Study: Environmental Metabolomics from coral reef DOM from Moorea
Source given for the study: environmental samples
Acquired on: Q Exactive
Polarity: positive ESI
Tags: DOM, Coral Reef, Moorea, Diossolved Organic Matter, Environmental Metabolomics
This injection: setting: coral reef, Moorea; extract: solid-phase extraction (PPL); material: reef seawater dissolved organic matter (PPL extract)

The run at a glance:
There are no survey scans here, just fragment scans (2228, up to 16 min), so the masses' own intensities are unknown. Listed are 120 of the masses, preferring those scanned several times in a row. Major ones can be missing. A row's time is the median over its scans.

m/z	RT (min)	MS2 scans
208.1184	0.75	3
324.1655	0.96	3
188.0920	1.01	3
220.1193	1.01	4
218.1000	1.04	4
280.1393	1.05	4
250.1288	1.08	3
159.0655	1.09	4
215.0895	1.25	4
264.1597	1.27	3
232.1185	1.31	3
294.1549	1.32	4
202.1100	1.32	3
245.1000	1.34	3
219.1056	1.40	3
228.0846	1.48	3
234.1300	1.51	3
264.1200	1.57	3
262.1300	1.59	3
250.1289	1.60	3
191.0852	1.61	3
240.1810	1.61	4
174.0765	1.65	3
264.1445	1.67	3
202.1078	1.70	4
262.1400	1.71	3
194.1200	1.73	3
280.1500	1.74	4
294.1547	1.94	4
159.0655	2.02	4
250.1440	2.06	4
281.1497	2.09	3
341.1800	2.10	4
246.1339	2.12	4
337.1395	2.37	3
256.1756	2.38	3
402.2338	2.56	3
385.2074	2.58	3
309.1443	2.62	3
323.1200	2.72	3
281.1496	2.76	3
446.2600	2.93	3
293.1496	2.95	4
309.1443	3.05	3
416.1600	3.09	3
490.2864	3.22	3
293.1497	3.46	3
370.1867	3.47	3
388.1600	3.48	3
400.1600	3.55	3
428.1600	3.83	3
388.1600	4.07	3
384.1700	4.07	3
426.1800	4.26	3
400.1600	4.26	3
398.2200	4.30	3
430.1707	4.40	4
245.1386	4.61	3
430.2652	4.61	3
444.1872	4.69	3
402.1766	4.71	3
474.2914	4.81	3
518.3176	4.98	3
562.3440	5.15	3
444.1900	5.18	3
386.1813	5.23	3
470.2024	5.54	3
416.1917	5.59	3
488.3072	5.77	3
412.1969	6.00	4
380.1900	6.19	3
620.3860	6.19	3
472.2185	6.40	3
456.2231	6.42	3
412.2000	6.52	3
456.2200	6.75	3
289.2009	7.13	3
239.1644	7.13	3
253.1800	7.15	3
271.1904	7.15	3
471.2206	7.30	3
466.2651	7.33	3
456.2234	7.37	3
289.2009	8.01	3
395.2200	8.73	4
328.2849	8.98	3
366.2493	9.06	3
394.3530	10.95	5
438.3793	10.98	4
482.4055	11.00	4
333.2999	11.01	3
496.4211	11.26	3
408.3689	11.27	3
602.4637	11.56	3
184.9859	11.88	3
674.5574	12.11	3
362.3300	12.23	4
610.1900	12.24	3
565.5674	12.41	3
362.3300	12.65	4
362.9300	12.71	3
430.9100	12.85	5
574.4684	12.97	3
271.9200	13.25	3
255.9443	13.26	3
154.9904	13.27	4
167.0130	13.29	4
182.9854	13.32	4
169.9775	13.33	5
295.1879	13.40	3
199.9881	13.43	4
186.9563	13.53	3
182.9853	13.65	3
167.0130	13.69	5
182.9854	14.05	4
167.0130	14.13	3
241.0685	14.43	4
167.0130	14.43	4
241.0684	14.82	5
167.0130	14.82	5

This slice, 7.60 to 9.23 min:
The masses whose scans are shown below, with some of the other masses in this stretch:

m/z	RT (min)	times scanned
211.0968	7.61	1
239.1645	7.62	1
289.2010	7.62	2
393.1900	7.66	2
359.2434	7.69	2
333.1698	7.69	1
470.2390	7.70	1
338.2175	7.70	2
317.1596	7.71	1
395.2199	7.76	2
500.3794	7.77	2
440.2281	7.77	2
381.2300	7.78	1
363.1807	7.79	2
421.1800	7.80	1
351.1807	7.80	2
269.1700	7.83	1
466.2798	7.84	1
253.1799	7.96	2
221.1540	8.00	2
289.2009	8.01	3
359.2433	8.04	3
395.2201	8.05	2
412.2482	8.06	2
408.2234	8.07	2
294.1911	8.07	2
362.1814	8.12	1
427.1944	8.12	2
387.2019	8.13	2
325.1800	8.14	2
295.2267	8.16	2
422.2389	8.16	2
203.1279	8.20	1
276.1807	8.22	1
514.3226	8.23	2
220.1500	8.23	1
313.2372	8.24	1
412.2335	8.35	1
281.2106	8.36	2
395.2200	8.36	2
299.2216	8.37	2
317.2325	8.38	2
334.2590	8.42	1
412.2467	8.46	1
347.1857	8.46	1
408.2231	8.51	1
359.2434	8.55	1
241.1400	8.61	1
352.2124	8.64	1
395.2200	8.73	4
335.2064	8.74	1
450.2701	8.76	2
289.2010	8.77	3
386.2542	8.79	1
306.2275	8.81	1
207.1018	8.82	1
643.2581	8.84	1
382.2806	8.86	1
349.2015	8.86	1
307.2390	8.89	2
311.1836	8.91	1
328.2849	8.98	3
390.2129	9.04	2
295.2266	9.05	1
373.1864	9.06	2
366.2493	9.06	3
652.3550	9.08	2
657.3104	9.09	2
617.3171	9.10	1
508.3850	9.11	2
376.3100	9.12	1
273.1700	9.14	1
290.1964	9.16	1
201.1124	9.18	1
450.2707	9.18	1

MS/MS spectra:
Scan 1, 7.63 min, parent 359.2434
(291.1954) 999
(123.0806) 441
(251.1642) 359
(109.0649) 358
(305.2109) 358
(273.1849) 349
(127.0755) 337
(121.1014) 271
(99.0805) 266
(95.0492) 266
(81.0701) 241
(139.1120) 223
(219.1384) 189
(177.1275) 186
Likely formula C19H34O6 ([M+H]+, ion C19H35O6+).
Fragment ions:
- 81.0701 = C6H9+
- 95.0492 = C6H7O+
- 99.0805 = C6H11O+
- 109.0649 = C7H9O+
- 121.1014 = C9H13+
- 123.0806 = C8H11O+
- 127.0755 = C7H11O2+
- 139.1120 = C9H15O+
- 177.1275 = C12H17O+
- 273.1849 = C18H25O2+
- 291.1954 = C18H27O3+
- 305.2109 = C19H29O3+ loss of 3 H2O

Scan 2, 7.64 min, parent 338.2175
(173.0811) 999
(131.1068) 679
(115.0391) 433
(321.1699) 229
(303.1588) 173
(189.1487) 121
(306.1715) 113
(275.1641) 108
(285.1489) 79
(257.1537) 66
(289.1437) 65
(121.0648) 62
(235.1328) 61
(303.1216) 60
Likely formula C15H28O7 ([M+NH4]+, ion C15H32NO7+).
Fragment ions:
- 115.0391 = C5H7O3+
- 121.0648 = C8H9O+
- 131.1068 = C7H15O2+
- 173.0811 = C8H13O4+
- 189.1487 = C10H21O3+ loss of C5H11NO4
- 235.1328 = C14H19O3+

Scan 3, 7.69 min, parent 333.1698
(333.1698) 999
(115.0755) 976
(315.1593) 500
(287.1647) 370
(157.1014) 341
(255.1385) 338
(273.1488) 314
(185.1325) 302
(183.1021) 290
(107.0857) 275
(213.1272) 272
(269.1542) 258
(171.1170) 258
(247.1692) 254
Ion formula C19H25O5+; adduct and structure open.
Fragment ions:
- 107.0857 = C8H11+
- 115.0755 = C6H11O2+
- 157.1014 = C12H13+ loss of C7H12O5
- 171.1170 = C13H15+ loss of C6H10O5
- 183.1021 = C10H15O3+ loss of C9H10O2
- 185.1325 = C14H17+ loss of C5H8O5
- 213.1272 = C15H17O+ loss of C4H8O4
- 247.1692 = C16H23O2+ loss of C3H2O3
- 255.1385 = C17H19O2+ loss of C2H6O3
- 269.1542 = C18H21O2+ loss of CH2O2 + H2O
- 273.1488 = C17H21O3+ loss of C2H4O2
- 287.1647 = C18H23O3+ loss of CH2O2
- 315.1593 = C19H23O4+ loss of H2O
- 333.1698 = C19H25O5+ precursor

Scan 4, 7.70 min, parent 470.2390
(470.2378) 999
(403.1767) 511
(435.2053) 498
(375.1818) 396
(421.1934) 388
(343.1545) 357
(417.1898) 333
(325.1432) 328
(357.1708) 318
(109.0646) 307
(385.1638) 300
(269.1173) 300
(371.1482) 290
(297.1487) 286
Likely formula C23H32O9 ([M+NH4]+, ion C23H36NO9+).
Fragment ions:
- 109.0646 = C7H9O+
- 325.1432 = C20H21O4+
- 343.1545 = C20H23O5+
- 357.1708 = C21H25O5+
- 371.1482 = C21H23O6+
- 375.1818 = C21H27O6+
- 385.1638 = C22H25O6+
- 403.1767 = C22H27O7+
- 417.1898 = C23H29O7+ loss of 2 H2O + NH3
- 470.2378 = C23H36NO9+ precursor

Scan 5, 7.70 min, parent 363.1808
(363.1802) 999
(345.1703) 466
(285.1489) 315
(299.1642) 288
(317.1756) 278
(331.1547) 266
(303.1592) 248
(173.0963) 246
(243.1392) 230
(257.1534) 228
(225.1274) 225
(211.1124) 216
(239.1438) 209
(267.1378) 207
Ion formula C20H27O6+; adduct and structure open.
Fragment ions:
- 173.0963 = C12H13O+ loss of C8H14O5
- 211.1124 = C15H15O+ loss of C5H12O5
- 225.1274 = C16H17O+ loss of C4H10O5
- 239.1438 = C17H19O+ loss of C3H8O5
- 243.1392 = C16H19O2+ loss of C4H8O4
- 257.1534 = C17H21O2+ loss of C3H6O4
- 267.1378 = C18H19O2+
- 285.1489 = C18H21O3+ loss of C2H6O3
- 299.1642 = C19H23O3+ loss of CH2O2 + H2O
- 303.1592 = C18H23O4+ loss of C2H4O2
- 317.1756 = C19H25O4+ loss of CH2O2
- 331.1547 = C19H23O5+ loss of CH4O
- 345.1703 = C20H25O5+ loss of H2O
- 363.1802 = C20H27O6+ precursor

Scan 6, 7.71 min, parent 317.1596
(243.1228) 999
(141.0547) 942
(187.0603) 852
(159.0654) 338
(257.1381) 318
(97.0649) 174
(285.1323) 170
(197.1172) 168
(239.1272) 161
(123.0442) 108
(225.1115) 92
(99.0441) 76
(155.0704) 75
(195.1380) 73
Ion formula C15H25O7+; adduct and structure open.
Fragment ions:
- 97.0649 = C6H9O+
- 99.0441 = C5H7O2+
- 123.0442 = C7H7O2+ loss of C8H18O5
- 141.0547 = C7H9O3+ loss of C8H16O4
- 155.0704 = C8H11O3+ loss of C7H14O4
- 159.0654 = C7H11O4+ loss of C8H14O3
- 187.0603 = C8H11O5+ loss of C7H14O2
- 195.1380 = C12H19O2+ loss of C3H6O5
- 197.1172 = C11H17O3+ loss of C4H8O4
- 225.1115 = C12H17O4+ loss of C3H8O3
- 239.1272 = C13H19O4+ loss of C2H6O3
- 243.1228 = C12H19O5+ loss of C3H6O2
- 257.1381 = C13H21O5+ loss of C2H4O2

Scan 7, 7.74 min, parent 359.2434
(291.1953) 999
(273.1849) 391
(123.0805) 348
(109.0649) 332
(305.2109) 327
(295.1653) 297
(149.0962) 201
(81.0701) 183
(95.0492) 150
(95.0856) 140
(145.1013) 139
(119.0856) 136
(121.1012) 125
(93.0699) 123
Likely formula C19H34O6 ([M+H]+, ion C19H35O6+). Likely class: Fatty Acyls.
Fragment ions:
- 81.0701 = C6H9+
- 93.0699 = C7H9+
- 95.0492 = C6H7O+
- 95.0856 = C7H11+
- 109.0649 = C7H9O+
- 119.0856 = C9H11+
- 121.1012 = C9H13+
- 123.0805 = C8H11O+
- 145.1013 = C11H13+
- 149.0962 = C10H13O+
- 273.1849 = C18H25O2+
- 291.1953 = C18H27O3+
- 305.2109 = C19H29O3+ loss of 3 H2O

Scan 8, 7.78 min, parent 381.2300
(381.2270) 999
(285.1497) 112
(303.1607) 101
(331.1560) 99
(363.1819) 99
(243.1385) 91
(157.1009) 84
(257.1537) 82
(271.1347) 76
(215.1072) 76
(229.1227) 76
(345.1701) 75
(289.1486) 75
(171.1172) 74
Reads as calcium adduct ion (CaC18H38O4Na+).

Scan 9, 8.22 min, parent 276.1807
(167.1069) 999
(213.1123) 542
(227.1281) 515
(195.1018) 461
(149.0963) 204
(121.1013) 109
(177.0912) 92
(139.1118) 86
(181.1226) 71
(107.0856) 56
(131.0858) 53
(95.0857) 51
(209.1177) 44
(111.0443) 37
Ion formula C13H26NO5+; adduct and structure open.
Fragment ions:
- 95.0857 = C7H11+ loss of C6H15NO5
- 107.0856 = C8H11+
- 121.1013 = C9H13+
- 131.0858 = C10H11+
- 139.1118 = C9H15O+ loss of C4H11NO4
- 149.0963 = C10H13O+
- 167.1069 = C10H15O2+
- 177.0912 = C11H13O2+
- 181.1226 = C11H17O2+
- 195.1018 = C11H15O3+
- 209.1177 = C12H17O3+
- 213.1123 = C11H17O4+
- 227.1281 = C12H19O4+

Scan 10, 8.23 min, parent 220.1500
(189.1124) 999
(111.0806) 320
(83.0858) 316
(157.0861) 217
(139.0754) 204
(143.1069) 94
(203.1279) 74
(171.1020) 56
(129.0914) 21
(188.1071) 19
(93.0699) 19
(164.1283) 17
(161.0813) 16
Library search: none. Formula: undetermined. By mass alone: 83.0858 C6H11+.

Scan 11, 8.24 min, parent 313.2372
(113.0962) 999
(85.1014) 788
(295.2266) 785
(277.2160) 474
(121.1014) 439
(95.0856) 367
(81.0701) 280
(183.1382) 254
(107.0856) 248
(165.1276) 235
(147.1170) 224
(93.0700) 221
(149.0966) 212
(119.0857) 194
Ion formula C18H33O4+; adduct and structure open.
Fragment ions:
- 81.0701 = C6H9+
- 85.1014 = C6H13+
- 93.0700 = C7H9+
- 95.0856 = C7H11+
- 107.0856 = C8H11+
- 113.0962 = C7H13O+
- 119.0857 = C9H11+
- 121.1014 = C9H13+ loss of C9H20O4
- 147.1170 = C11H15+
- 149.0966 = C10H13O+
- 165.1276 = C11H17O+ loss of C7H16O3
- 183.1382 = C11H19O2+ loss of C7H14O2
- 277.2160 = C18H29O2+ loss of 2 H2O
- 295.2266 = C18H31O3+ loss of H2O

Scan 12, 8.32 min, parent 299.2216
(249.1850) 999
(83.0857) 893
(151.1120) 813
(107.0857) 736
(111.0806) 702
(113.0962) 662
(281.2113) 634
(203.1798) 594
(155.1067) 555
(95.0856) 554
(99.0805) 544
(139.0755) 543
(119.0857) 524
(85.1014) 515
Likely formula C17H30O4 ([M+H]+, ion C17H31O4+).
Fragment ions:
- 83.0857 = C6H11+
- 85.1014 = C6H13+
- 95.0856 = C7H11+
- 99.0805 = C6H11O+
- 107.0857 = C8H11+ loss of C9H20O4
- 111.0806 = C7H11O+ loss of C10H20O3
- 113.0962 = C7H13O+ loss of C10H18O3
- 119.0857 = C9H11+
- 139.0755 = C8H11O2+ loss of C9H20O2
- 151.1120 = C10H15O+ loss of C7H16O3
- 155.1067 = C9H15O2+ loss of C8H16O2
- 203.1798 = C15H23+
- 249.1850 = C16H25O2+
- 281.2113 = C17H29O3+ loss of H2O

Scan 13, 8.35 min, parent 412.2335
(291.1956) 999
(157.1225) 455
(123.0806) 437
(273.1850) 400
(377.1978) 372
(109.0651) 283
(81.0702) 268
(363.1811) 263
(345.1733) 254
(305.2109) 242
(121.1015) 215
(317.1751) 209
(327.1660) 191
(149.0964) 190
Likely formula C21H30O7 ([M+NH4]+, ion C21H34NO7+).
Fragment ions:
- 81.0702 = C6H9+
- 109.0651 = C7H9O+
- 121.1015 = C9H13+
- 123.0806 = C8H11O+
- 149.0964 = C10H13O+
- 157.1225 = C9H17O2+
- 273.1850 = C18H25O2+ loss of C3H9NO5
- 291.1956 = C18H27O3+ loss of C3H7NO4
- 305.2109 = C19H29O3+ loss of C2H5NO4
- 317.1751 = C19H25O4+
- 363.1811 = C20H27O6+

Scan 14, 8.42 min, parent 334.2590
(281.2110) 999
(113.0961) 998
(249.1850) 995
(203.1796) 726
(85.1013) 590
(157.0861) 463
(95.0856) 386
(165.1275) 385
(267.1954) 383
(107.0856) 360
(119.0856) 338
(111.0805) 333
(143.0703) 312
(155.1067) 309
Likely formula C17H32O5 ([M+NH4]+, ion C17H36NO5+).
Fragment ions:
- 85.1013 = C6H13+
- 95.0856 = C7H11+
- 107.0856 = C8H11+
- 111.0805 = C7H11O+
- 113.0961 = C7H13O+
- 119.0856 = C9H11+
- 143.0703 = C7H11O3+
- 155.1067 = C9H15O2+
- 157.0861 = C8H13O3+
- 165.1275 = C11H17O+
- 203.1796 = C15H23+
- 249.1850 = C16H25O2+
- 267.1954 = C16H27O3+
- 281.2110 = C17H29O3+ loss of 2 H2O + NH3

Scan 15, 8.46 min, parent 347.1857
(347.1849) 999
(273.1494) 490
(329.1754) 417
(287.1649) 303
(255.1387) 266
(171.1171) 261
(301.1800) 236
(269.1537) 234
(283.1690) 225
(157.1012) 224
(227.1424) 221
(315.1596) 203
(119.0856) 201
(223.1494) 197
Ion formula C20H27O5+; adduct and structure open.
Fragment ions:
- 119.0856 = C9H11+
- 157.1012 = C12H13+ loss of C8H14O5
- 171.1171 = C13H15+ loss of C7H12O5
- 227.1424 = C16H19O+ loss of C4H8O4
- 255.1387 = C17H19O2+ loss of C3H8O3
- 269.1537 = C18H21O2+ loss of C2H6O3
- 273.1494 = C17H21O3+ loss of C3H6O2
- 283.1690 = C19H23O2+ loss of CH2O2 + H2O
- 287.1649 = C18H23O3+ loss of C2H4O2
- 301.1800 = C19H25O3+ loss of CH2O2
- 315.1596 = C19H23O4+ loss of CH4O
- 329.1754 = C20H25O4+ loss of H2O
- 347.1849 = C20H27O5+ precursor

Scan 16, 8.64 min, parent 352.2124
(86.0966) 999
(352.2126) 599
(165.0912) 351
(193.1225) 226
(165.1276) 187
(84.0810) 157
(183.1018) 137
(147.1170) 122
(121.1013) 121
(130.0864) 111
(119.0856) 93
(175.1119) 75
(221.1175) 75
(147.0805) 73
Ion formula C19H30NO5+; adduct and structure open.
Fragment ions:
- 84.0810 = C5H10N+
- 86.0966 = C5H12N+
- 119.0856 = C9H11+
- 121.1013 = C9H13+
- 130.0864 = C6H12NO2+
- 147.0805 = C10H11O+
- 147.1170 = C11H15+
- 165.0912 = C10H13O2+ loss of C9H17NO3
- 165.1276 = C11H17O+ loss of C8H13NO4
- 175.1119 = C12H15O+ loss of C7H15NO4
- 183.1018 = C10H15O3+ loss of C9H15NO2
- 193.1225 = C12H17O2+ loss of C7H13NO3
- 221.1175 = C13H17O3+ loss of C6H13NO2
- 352.2126 = C19H30NO5+ precursor

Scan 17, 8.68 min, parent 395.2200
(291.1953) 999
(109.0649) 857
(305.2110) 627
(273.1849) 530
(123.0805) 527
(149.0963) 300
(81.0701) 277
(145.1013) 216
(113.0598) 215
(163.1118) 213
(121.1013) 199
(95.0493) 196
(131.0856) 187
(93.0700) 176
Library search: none. Ranked ion formulas (unconfirmed): C23H32NaO4+ 0.11. By mass alone: 163.1118 C11H15O+, 149.0963 C10H13O+, 145.1013 C11H13+, 131.0856 C10H11+, 123.0805 C8H11O+, 121.1013 C9H13+, 113.0598 C6H9O2+, 109.0649 C7H9O+, 95.0493 C6H7O+, 93.0700 C7H9+, 81.0701 C6H9+.

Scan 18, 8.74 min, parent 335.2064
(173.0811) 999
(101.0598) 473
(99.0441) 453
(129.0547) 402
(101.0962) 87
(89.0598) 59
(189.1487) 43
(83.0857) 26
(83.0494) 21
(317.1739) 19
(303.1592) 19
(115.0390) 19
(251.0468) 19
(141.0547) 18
Likely formula C16H30O7 ([M+H]+, ion C16H31O7+).
Fragment ions:
- 89.0598 = C4H9O2+
- 99.0441 = C5H7O2+
- 101.0598 = C5H9O2+
- 101.0962 = C6H13O+
- 129.0547 = C6H9O3+
- 173.0811 = C8H13O4+ loss of C8H18O3
- 189.1487 = C10H21O3+ loss of C6H10O4
Candidates for C16H30O7 [M+H]+, with the chance of each:
- 15% CCCCOCCOCCOCCOC(=O)CCCC(=O)OC (in silico)
- 85% none of these

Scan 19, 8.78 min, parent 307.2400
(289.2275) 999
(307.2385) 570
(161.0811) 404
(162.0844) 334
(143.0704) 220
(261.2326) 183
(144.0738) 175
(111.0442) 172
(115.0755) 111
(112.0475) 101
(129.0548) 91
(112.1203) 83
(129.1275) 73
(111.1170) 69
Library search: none. Formula: undetermined. By mass alone: 129.1275 C8H17O+, 115.0755 C6H11O2+, 111.1170 C8H15+, 111.0442 C6H7O2+.

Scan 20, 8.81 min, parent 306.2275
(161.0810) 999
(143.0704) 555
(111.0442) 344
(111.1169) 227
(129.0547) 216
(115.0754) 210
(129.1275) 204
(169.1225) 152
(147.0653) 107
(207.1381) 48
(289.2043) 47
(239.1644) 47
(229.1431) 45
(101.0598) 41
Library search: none. Ranked ion formulas (unconfirmed): C15H32NO5+ 0.89. Assuming C15H32NO5+: assigned ions: 239.1644 C14H23O3+, 229.1431 C12H21O4+, 207.1381 C13H19O2+, 161.0810 C7H13O4+, 147.0653 C6H11O4+, 143.0704 C7H11O3+, 129.1275 C8H17O+, 129.0547 C6H9O3+, 115.0754 C6H11O2+, 111.1169 C8H15+, 111.0442 C6H7O2+, 101.0598 C5H9O2+.

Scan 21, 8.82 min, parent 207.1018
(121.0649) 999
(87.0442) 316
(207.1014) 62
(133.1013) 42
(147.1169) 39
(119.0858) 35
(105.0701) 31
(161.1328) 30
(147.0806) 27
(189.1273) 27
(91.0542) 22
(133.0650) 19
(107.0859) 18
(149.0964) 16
Ion formula C12H15O3+; adduct and structure open.
Fragment ions:
- 87.0442 = C4H7O2+ loss of C8H8O
- 121.0649 = C8H9O+ loss of C4H6O2
- 133.1013 = C10H13+ loss of C2H2O3
- 207.1014 = C12H15O3+ precursor

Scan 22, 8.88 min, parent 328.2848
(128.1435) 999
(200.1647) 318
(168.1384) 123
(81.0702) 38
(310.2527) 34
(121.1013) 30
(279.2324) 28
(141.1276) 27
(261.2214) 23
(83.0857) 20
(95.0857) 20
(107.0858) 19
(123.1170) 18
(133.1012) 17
Likely formula C19H37NO3 ([M+H]+, ion C19H38NO3+).
Fragment ions:
- 128.1435 = C8H18N+
- 168.1384 = C10H18NO+ loss of C9H20O2
- 200.1647 = C11H22NO2+ loss of C8H16O

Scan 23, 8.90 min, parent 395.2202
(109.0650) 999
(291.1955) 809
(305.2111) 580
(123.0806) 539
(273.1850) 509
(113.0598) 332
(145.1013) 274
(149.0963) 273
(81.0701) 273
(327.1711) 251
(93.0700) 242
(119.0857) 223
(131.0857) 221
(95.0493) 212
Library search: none. Formula: undetermined. By mass alone: 149.0963 C10H13O+, 145.1013 C11H13+, 131.0857 C10H11+, 123.0806 C8H11O+, 119.0857 C9H11+, 113.0598 C6H9O2+, 109.0650 C7H9O+, 95.0493 C6H7O+, 93.0700 C7H9+, 81.0701 C6H9+.

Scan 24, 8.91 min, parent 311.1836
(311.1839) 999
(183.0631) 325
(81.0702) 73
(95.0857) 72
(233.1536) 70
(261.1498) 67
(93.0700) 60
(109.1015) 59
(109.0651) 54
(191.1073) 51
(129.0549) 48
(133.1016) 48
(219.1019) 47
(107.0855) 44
Likely formula C15H28O5 ([M+Na]+, ion C15H28NaO5+). This ion alone may not settle the call.
Fragment ions:
- 81.0702 = C6H9+
- 93.0700 = C7H9+
- 95.0857 = C7H11+
- 107.0855 = C8H11+
- 109.0651 = C7H9O+
- 109.1015 = C8H13+
- 129.0549 = C6H9O3+ loss of C9H19NaO2
- 133.1016 = C10H13+
- 183.0631 = C7H12NaO4+ loss of C8H16O
- 191.1073 = C12H15O2+
- 233.1536 = C15H21O2+
- 311.1839 = C15H28NaO5+ precursor

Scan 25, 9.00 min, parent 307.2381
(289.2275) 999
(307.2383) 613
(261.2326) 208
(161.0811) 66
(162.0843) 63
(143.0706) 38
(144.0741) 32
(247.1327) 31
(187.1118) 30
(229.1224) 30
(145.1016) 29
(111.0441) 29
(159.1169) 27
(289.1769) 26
Ion formula C18H31N2O2+; adduct and structure open.
Fragment ions:
- 261.2326 = C17H29N2+ loss of CH2O2
- 289.2275 = C18H29N2O+ loss of H2O
- 307.2383 = C18H31N2O2+ precursor

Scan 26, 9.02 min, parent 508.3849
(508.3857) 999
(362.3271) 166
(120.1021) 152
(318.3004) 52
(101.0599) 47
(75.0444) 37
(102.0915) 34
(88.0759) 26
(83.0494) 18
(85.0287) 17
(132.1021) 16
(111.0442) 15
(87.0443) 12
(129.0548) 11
The ion is best explained as C26H54NO8+.
Fragment ions:
- 75.0444 = C3H7O2+
- 83.0494 = C5H7O+
- 85.0287 = C4H5O2+
- 87.0443 = C4H7O2+
- 101.0599 = C5H9O2+
- 111.0442 = C6H7O2+
- 129.0548 = C6H9O3+
- 318.3004 = C18H40NO3+ loss of C8H14O5
- 362.3271 = C20H44NO4+ loss of C6H10O4
- 508.3857 = C26H54NO8+ precursor

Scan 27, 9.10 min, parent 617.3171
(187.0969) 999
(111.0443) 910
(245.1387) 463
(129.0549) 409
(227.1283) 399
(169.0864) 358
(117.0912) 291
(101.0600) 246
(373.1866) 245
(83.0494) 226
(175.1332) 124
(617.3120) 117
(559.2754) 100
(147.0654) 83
Ion formula C30H49O13+; adduct and structure open.
Fragment ions:
- 83.0494 = C5H7O+
- 101.0600 = C5H9O2+
- 111.0443 = C6H7O2+
- 117.0912 = C6H13O2+
- 129.0549 = C6H9O3+
- 147.0654 = C6H11O4+
- 169.0864 = C9H13O3+
- 175.1332 = C9H19O3+
- 187.0969 = C9H15O4+
- 227.1283 = C12H19O4+
- 245.1387 = C12H21O5+
- 373.1866 = C18H29O8+
- 559.2754 = C27H43O12+ loss of C3H6O
- 617.3120 = C30H49O13+ precursor

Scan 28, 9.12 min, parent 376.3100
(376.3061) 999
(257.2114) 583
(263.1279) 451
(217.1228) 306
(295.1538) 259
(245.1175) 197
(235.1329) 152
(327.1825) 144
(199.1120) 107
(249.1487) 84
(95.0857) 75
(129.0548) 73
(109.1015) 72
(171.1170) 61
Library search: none. Formula: undetermined. By mass alone: 171.1170 C13H15+, 129.0548 C6H9O3+, 109.1015 C8H13+, 95.0857 C7H11+.

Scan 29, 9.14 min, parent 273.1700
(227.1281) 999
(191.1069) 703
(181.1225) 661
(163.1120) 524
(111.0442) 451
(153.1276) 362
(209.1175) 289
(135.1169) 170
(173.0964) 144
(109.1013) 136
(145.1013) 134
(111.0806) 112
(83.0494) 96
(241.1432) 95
Ion formula C14H25O5+; adduct and structure open.
Fragment ions:
- 83.0494 = C5H7O+ loss of C9H18O4
- 109.1013 = C8H13+ loss of C6H12O5
- 111.0442 = C6H7O2+ loss of C8H18O3
- 111.0806 = C7H11O+ loss of C7H14O4
- 135.1169 = C10H15+ loss of C4H10O5
- 145.1013 = C11H13+
- 153.1276 = C10H17O+ loss of C4H8O4
- 163.1120 = C11H15O+
- 173.0964 = C12H13O+
- 181.1225 = C11H17O2+ loss of C3H8O3
- 191.1069 = C12H15O2+
- 209.1175 = C12H17O3+
- 227.1281 = C12H19O4+ loss of C2H6O
- 241.1432 = C13H21O4+ loss of CH4O

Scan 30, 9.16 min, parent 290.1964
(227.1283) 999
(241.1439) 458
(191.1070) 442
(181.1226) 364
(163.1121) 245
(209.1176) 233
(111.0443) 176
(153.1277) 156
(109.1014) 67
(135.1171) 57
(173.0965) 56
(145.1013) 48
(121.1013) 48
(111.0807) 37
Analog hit: 4-Oxododecanedioic acid | O=C(O)CCCCCCCC(=O)CCC(=O)O | [M+NH4]+ | delta +28.0313 | +C2H4. So [M+NH4]+ of C14H24O5. The scaffold is a hypothesis.
Fragment ions:
- 109.1014 = C8H13+ loss of C6H15NO5
- 111.0443 = C6H7O2+
- 111.0807 = C7H11O+ loss of C7H17NO4
- 121.1013 = C9H13+
- 135.1171 = C10H15+
- 145.1013 = C11H13+
- 153.1277 = C10H17O+ loss of C4H11NO4
- 163.1121 = C11H15O+
- 173.0965 = C12H13O+
- 181.1226 = C11H17O2+
- 191.1070 = C12H15O2+
- 209.1176 = C12H17O3+
- 227.1283 = C12H19O4+

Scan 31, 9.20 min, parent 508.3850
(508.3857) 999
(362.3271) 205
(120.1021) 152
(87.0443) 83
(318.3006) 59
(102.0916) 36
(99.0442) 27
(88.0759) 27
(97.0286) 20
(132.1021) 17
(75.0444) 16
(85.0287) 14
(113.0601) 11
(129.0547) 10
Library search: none. Ranked ion formulas (unconfirmed): C26H54NO8+ 0.81. Assuming C26H54NO8+: fragments: 362.3271 C20H44NO4+, 318.3006 C18H40NO3+, 129.0547 C6H9O3+, 113.0601 C6H9O2+, 99.0442 C5H7O2+, 97.0286 C5H5O2+, 87.0443 C4H7O2+, 85.0287 C4H5O2+, 75.0444 C3H7O2+. Mass differences fit C6H10O4 to 362.3271.

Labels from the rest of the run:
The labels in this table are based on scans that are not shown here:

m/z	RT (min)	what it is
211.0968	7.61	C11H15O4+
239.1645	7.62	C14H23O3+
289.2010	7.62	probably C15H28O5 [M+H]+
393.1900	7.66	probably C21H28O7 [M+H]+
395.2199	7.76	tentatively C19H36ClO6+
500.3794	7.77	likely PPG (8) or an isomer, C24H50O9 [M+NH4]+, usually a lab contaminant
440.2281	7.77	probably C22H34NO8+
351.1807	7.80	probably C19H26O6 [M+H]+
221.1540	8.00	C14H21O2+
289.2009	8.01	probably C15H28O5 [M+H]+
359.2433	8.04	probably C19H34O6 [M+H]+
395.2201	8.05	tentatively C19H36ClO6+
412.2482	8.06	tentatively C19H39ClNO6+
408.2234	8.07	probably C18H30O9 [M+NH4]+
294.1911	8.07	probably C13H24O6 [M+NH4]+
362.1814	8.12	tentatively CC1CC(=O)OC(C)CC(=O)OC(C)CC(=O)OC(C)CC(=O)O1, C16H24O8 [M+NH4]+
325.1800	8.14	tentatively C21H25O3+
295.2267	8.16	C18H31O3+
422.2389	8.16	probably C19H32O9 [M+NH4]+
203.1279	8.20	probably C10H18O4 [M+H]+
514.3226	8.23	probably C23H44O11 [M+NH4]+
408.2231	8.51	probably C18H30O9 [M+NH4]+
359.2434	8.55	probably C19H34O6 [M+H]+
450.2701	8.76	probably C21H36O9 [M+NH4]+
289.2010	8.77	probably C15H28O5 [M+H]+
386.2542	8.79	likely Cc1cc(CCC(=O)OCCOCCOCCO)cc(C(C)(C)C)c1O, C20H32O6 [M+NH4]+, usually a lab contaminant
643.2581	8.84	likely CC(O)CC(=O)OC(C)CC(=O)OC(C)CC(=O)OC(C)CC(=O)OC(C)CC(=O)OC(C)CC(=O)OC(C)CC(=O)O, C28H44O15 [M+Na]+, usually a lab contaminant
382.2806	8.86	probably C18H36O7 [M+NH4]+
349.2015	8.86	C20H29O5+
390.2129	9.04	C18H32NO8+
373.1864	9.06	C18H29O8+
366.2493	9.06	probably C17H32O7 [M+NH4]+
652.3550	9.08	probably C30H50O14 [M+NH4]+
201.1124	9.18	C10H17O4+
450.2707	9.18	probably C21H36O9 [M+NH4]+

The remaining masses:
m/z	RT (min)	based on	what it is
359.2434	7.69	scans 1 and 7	probably C19H34O6 [M+H]+
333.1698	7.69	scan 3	C19H25O5+
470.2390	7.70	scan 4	probably C23H32O9 [M+NH4]+
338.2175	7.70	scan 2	probably C15H28O7 [M+NH4]+
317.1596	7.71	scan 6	C15H25O7+
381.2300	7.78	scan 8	probably a calcium adduct ion
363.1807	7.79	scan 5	C20H27O6+
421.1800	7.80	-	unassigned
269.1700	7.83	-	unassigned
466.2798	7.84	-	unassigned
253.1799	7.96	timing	probably [M+H-2H2O]+ of the molecule that gives 289.2009 (C15H28O5)
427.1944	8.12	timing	probably [M+Na]+ of the molecule that gives 422.2389 (C19H32O9)
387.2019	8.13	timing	probably [M+H-H2O]+ of the molecule that gives 422.2389 (C19H32O9)
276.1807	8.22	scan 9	C13H26NO5+
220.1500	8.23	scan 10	unassigned
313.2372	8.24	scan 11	C18H33O4+
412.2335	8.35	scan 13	probably C21H30O7 [M+NH4]+
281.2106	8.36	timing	probably [M+H-2H2O]+ of the molecule that gives 334.2590 (C17H32O5)
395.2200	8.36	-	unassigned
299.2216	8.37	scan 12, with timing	probably [M+H-H2O]+ of the molecule that gives 334.2590 (C17H32O5)
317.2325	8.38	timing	probably [M+H]+ of the molecule that gives 334.2590 (C17H32O5)
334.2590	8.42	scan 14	probably C17H32O5 [M+NH4]+
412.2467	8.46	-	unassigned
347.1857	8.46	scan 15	C20H27O5+
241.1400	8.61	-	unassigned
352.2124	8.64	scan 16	C19H30NO5+
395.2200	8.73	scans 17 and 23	unassigned
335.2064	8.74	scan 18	probably C16H30O7 [M+H]+
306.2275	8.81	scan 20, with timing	probably [M+NH4]+ of the molecule that gives 289.2010 (C15H28O5)
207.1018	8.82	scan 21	C12H15O3+
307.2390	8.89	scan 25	C18H31N2O2+
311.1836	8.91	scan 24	probably C15H28O5 [M+Na]+
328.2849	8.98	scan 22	probably C19H37NO3 [M+H]+
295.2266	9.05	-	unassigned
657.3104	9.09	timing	probably [M+Na]+ of the molecule that gives 652.3550 (C30H50O14)
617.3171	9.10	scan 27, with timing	probably [M+H-H2O]+ of the molecule that gives 652.3550 (C30H50O14)
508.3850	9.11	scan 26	C26H54NO8+
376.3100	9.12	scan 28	unassigned
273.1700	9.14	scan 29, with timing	probably [M+H]+ of the molecule that gives 290.1964 (C14H24O5)
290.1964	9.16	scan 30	probably C14H24O5 [M+NH4]+

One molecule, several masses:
- At 8.01 min, 2 masses probably come from one molecule, C15H28O5: 289.2009 [M+H]+ and 253.1799 [M+H-2H2O]+.
- At 8.16 min, 3 masses probably come from one molecule, C19H32O9: 422.2389 [M+NH4]+, 427.1944 [M+Na]+ and 387.2019 [M+H-H2O]+.
- At 8.42 min, 4 masses probably come from one molecule, C17H32O5: 334.2590 [M+NH4]+, 317.2325 [M+H]+, 299.2216 [M+H-H2O]+ and 281.2106 [M+H-2H2O]+.
- At 8.77 min, 2 masses probably come from one molecule, C15H28O5: 289.2010 [M+H]+ and 306.2275 [M+NH4]+.
- At 9.08 min, 3 masses probably come from one molecule, C30H50O14: 652.3550 [M+NH4]+, 657.3104 [M+Na]+ and 617.3171 [M+H-H2O]+.
- At 9.16 min, 2 masses probably come from one molecule, C14H24O5: 290.1964 [M+NH4]+ and 273.1700 [M+H]+.